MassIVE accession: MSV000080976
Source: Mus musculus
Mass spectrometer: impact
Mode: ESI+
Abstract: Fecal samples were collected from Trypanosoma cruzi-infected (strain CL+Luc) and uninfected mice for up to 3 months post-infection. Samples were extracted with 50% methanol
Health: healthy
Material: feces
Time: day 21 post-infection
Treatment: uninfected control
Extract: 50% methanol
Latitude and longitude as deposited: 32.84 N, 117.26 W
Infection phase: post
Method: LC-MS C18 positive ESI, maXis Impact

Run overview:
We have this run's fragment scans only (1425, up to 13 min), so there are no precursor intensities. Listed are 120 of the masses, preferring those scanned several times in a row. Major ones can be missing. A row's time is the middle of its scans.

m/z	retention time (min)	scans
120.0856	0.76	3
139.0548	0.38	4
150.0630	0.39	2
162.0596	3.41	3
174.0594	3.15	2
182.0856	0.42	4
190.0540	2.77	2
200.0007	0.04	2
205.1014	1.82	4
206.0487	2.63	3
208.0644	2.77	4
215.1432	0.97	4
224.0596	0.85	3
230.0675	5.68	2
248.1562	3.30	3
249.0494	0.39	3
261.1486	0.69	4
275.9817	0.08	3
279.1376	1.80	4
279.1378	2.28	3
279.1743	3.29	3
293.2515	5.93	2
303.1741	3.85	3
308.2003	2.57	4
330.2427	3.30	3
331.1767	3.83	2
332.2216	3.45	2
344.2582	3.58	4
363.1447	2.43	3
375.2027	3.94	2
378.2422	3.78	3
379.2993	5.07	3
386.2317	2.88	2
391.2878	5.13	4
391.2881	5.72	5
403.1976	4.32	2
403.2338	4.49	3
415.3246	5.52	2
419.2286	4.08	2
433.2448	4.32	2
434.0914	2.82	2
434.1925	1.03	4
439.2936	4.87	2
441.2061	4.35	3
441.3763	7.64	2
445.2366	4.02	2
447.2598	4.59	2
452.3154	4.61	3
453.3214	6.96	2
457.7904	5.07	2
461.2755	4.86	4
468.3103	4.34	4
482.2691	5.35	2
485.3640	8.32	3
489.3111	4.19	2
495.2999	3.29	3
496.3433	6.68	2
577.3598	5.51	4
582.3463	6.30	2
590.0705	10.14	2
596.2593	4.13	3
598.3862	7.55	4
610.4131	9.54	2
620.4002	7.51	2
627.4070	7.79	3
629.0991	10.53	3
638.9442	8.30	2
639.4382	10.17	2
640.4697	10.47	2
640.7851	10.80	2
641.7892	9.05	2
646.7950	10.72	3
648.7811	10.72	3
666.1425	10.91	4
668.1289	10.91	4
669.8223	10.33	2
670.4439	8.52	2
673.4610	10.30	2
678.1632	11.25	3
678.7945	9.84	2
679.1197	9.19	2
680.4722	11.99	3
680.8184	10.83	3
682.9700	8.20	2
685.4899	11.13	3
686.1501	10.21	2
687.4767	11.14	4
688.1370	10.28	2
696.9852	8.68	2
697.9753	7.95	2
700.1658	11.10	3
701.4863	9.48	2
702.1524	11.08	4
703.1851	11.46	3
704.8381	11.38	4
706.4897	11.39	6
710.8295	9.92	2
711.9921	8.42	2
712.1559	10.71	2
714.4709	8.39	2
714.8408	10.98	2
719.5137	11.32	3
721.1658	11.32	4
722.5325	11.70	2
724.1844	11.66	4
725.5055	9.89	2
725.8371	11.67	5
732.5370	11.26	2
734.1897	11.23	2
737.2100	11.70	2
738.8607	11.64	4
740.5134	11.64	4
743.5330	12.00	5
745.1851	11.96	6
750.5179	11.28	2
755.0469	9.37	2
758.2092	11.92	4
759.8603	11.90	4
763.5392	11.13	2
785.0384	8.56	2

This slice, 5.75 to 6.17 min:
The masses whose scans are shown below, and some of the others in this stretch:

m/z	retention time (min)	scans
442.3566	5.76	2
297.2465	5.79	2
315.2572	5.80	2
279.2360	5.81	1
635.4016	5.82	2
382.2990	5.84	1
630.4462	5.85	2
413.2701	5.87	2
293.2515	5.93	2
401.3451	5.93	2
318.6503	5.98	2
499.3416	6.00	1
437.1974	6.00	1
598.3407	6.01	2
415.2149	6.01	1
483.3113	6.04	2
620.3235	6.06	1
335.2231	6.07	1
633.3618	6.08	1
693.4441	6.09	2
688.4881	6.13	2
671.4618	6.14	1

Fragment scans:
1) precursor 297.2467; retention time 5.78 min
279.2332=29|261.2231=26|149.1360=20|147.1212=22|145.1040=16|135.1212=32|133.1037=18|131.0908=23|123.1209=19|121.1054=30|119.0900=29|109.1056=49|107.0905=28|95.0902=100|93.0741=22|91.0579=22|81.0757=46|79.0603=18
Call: Best ion formula, uncertain: C18H33O3+. Much of the strong signal is not assigned to this ion.

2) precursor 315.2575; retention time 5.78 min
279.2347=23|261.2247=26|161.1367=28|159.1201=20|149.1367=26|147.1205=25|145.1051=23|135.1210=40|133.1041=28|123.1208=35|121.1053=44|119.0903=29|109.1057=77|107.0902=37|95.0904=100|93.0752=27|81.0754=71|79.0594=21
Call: Ion C18H35O4+, likely [M+H]+ of C18H34O4; structure open. Much of the strong signal is not assigned to this ion.

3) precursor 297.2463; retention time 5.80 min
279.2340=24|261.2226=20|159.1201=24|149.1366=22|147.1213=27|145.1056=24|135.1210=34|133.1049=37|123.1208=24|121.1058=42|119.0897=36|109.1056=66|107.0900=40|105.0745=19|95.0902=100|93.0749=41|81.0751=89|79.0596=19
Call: Elutes with scan 2, and the two masses fit one molecule, C18H34O4, as [M+H]+ there and [M+H-H2O]+ here. That would make the ion C18H33O3+.

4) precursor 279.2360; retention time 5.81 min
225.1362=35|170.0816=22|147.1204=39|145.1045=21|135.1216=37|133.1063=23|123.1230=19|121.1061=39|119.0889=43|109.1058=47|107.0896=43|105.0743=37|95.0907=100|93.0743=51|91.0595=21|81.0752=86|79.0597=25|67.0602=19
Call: Elutes with scan 2, and the two masses fit one molecule, C18H34O4, as [M+H]+ there and [M+H-2H2O]+ here. So this ion is probably C18H31O2+.

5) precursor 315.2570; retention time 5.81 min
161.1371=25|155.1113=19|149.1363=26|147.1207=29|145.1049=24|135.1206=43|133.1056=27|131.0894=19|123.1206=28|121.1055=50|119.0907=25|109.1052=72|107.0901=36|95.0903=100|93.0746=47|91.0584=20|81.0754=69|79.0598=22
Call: Ion C18H35O4+, likely [M+H]+ of C18H34O4; structure open. Much of the strong signal is not assigned to this ion.

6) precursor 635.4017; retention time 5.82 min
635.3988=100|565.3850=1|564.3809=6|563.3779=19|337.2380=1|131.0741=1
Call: Composition C30H60NaO12+; not identified further. Another ion of the same compound would help confirm this.

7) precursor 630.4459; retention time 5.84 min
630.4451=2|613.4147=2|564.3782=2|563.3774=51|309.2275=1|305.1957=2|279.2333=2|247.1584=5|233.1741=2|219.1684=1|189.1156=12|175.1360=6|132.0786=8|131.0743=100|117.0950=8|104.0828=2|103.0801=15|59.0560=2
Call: Composition C30H64NO12+; not identified further. This scan alone may not settle the call.
Peak formulas, by exact mass: 189.1156 C12H15NO+•; 630.4451 C30H64NO12+ precursor

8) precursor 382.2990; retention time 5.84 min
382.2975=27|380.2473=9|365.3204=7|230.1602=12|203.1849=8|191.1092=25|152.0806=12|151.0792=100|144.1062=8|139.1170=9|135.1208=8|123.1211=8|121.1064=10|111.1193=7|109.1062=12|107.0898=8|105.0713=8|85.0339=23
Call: Best ion formula, uncertain: C22H40NO4+. This scan alone may not settle the call. Much of the strong signal is not assigned to this ion.

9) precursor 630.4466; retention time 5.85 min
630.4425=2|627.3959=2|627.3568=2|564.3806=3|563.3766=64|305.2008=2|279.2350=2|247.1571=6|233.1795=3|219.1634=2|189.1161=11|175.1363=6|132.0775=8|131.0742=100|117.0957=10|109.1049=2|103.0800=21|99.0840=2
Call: Best ion formula, uncertain: C30H64NO12+.
Peak formulas, by exact mass: 189.1161 C12H15NO+•; 247.1571 C12H23O5+; 630.4425 C30H64NO12+ precursor

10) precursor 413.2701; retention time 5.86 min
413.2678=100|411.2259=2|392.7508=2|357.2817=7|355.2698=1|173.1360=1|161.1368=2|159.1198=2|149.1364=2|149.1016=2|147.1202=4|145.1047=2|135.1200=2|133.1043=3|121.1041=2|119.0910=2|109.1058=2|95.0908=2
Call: Ion C24H38NaO4+, likely [M+Na]+ of C24H38O4; structure open.

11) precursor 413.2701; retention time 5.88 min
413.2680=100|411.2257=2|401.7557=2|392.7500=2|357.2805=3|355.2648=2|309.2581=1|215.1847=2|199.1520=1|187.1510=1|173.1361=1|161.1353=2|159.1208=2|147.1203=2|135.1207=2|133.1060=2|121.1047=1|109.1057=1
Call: Composition C24H38NaO4+; not identified further. This scan alone may not settle the call.

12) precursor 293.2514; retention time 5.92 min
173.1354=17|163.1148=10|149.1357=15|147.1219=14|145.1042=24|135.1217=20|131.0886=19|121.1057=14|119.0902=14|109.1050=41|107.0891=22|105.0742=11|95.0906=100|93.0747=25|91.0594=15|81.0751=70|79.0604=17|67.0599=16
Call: Ion C19H33O2+, likely [M+H]+ of C19H32O2; structure open. Much of the strong signal is not assigned to this ion.

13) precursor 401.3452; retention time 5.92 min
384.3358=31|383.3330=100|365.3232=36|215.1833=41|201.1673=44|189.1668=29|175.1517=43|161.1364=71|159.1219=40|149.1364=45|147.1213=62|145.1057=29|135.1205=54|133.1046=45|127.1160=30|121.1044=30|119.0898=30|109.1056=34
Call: Composition C27H45O2+; not identified further. Much of the strong signal is not assigned to this ion.

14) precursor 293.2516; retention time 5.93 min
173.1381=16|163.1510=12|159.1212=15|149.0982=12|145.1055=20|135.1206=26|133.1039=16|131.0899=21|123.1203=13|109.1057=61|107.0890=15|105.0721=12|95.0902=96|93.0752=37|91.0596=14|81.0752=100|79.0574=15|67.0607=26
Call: Ion C19H33O2+, likely [M+H]+ of C19H32O2; structure open. Much of the strong signal is not assigned to this ion.

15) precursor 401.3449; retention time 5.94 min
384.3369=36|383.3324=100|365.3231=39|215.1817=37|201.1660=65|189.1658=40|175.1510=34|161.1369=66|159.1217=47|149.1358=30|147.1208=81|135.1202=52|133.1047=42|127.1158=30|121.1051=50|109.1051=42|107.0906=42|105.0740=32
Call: Composition C27H45O2+; not identified further. Much of the strong signal is not assigned to this ion.

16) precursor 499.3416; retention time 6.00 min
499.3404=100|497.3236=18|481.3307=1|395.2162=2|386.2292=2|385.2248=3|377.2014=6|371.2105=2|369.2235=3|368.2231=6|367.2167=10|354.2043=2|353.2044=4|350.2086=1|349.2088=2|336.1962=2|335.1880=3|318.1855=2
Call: Best ion formula, uncertain: C29H48NaO5+. This scan alone may not settle the call.

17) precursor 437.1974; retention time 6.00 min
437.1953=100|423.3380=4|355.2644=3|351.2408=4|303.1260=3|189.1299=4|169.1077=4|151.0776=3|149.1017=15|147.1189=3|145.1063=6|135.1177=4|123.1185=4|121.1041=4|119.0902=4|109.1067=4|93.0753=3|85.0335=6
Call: Best ion formula, uncertain: C24H30NaO6+. Another ion of the same compound would help confirm this.

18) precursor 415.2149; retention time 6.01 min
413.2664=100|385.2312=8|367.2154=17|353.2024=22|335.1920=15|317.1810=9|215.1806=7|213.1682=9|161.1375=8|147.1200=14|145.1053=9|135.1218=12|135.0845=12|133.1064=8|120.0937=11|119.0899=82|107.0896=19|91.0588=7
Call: Best ion formula, uncertain: C24H31O6+. Much of the strong signal is not assigned to this ion.

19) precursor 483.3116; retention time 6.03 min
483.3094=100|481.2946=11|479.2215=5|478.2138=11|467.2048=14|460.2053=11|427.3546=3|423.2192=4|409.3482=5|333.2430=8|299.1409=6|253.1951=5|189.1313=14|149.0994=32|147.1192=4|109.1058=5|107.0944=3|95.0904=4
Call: No confident formula. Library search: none.

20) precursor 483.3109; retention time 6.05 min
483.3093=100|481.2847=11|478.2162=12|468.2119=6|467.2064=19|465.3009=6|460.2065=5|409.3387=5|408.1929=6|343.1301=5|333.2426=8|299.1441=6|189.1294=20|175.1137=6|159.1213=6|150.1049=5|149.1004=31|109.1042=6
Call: Mass differences fit H2O to 465.3009. No confident formula. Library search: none.

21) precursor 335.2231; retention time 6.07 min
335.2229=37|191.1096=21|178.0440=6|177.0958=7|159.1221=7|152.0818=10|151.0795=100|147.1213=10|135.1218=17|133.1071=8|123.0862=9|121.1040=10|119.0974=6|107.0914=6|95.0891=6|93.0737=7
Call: Best ion formula, uncertain: C18H32NaO4+. The call may need more than this one scan. Much of the strong signal is not assigned to this ion.

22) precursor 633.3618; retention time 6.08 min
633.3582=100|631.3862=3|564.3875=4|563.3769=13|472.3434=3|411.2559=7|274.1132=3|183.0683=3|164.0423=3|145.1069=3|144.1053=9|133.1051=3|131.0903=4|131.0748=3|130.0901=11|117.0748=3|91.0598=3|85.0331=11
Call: No confident formula. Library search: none.

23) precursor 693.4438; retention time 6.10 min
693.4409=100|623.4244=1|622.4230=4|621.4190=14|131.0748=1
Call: Composition C33H66NaO13+; not identified further. Another ion of the same compound would help confirm this.

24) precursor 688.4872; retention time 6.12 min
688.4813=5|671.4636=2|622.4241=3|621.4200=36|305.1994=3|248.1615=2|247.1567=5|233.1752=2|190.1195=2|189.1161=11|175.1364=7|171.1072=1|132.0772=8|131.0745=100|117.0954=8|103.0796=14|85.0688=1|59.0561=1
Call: Composition C33H70NO13+; not identified further. This scan alone may not settle the call.
Peak formulas, by exact mass: 189.1161 C12H15NO+•; 247.1567 C12H23O5+

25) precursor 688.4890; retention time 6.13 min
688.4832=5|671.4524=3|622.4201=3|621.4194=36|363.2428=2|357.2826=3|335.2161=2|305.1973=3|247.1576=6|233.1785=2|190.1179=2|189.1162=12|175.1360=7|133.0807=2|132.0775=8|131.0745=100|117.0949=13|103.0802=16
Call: Composition C33H70NO13+; not identified further. This scan alone may not settle the call.
Peak formulas, by exact mass: 189.1162 C12H15NO+•; 247.1576 C12H23O5+; 688.4832 C33H70NO13+ precursor

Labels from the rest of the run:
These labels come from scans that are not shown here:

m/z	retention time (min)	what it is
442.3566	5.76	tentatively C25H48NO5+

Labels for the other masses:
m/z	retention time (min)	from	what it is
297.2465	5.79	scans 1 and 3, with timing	probably [M+H-H2O]+ of the molecule that gives 315.2572 (C18H34O4)
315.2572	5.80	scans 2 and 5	probably C18H34O4 [M+H]+ (the spectrum may be mixed)
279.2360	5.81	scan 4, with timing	probably [M+H-2H2O]+ of the molecule that gives 315.2572 (C18H34O4)
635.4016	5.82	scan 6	probably C30H60NaO12+
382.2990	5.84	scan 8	tentatively C22H40NO4+ (the spectrum may be mixed)
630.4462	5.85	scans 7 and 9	probably C30H64NO12+
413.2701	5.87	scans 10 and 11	probably C24H38O4 [M+Na]+
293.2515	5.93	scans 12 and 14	probably C19H32O2 [M+H]+ (the spectrum may be mixed)
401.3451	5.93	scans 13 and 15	probably C27H45O2+ (the spectrum may be mixed)
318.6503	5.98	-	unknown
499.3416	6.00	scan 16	tentatively C29H48NaO5+
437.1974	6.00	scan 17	tentatively C24H30NaO6+
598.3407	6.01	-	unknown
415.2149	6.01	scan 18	tentatively C24H31O6+ (the spectrum may be mixed)
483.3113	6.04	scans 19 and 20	unknown
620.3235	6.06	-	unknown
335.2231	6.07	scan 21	tentatively C18H32NaO4+ (the spectrum may be mixed)
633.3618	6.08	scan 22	unknown
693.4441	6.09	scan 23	probably C33H66NaO13+
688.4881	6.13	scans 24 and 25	probably C33H70NO13+
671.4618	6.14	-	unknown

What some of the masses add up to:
- At 5.80 min, 3 masses probably come from one molecule, C18H34O4: 315.2572 [M+H]+, 297.2465 [M+H-H2O]+ and 279.2360 [M+H-2H2O]+.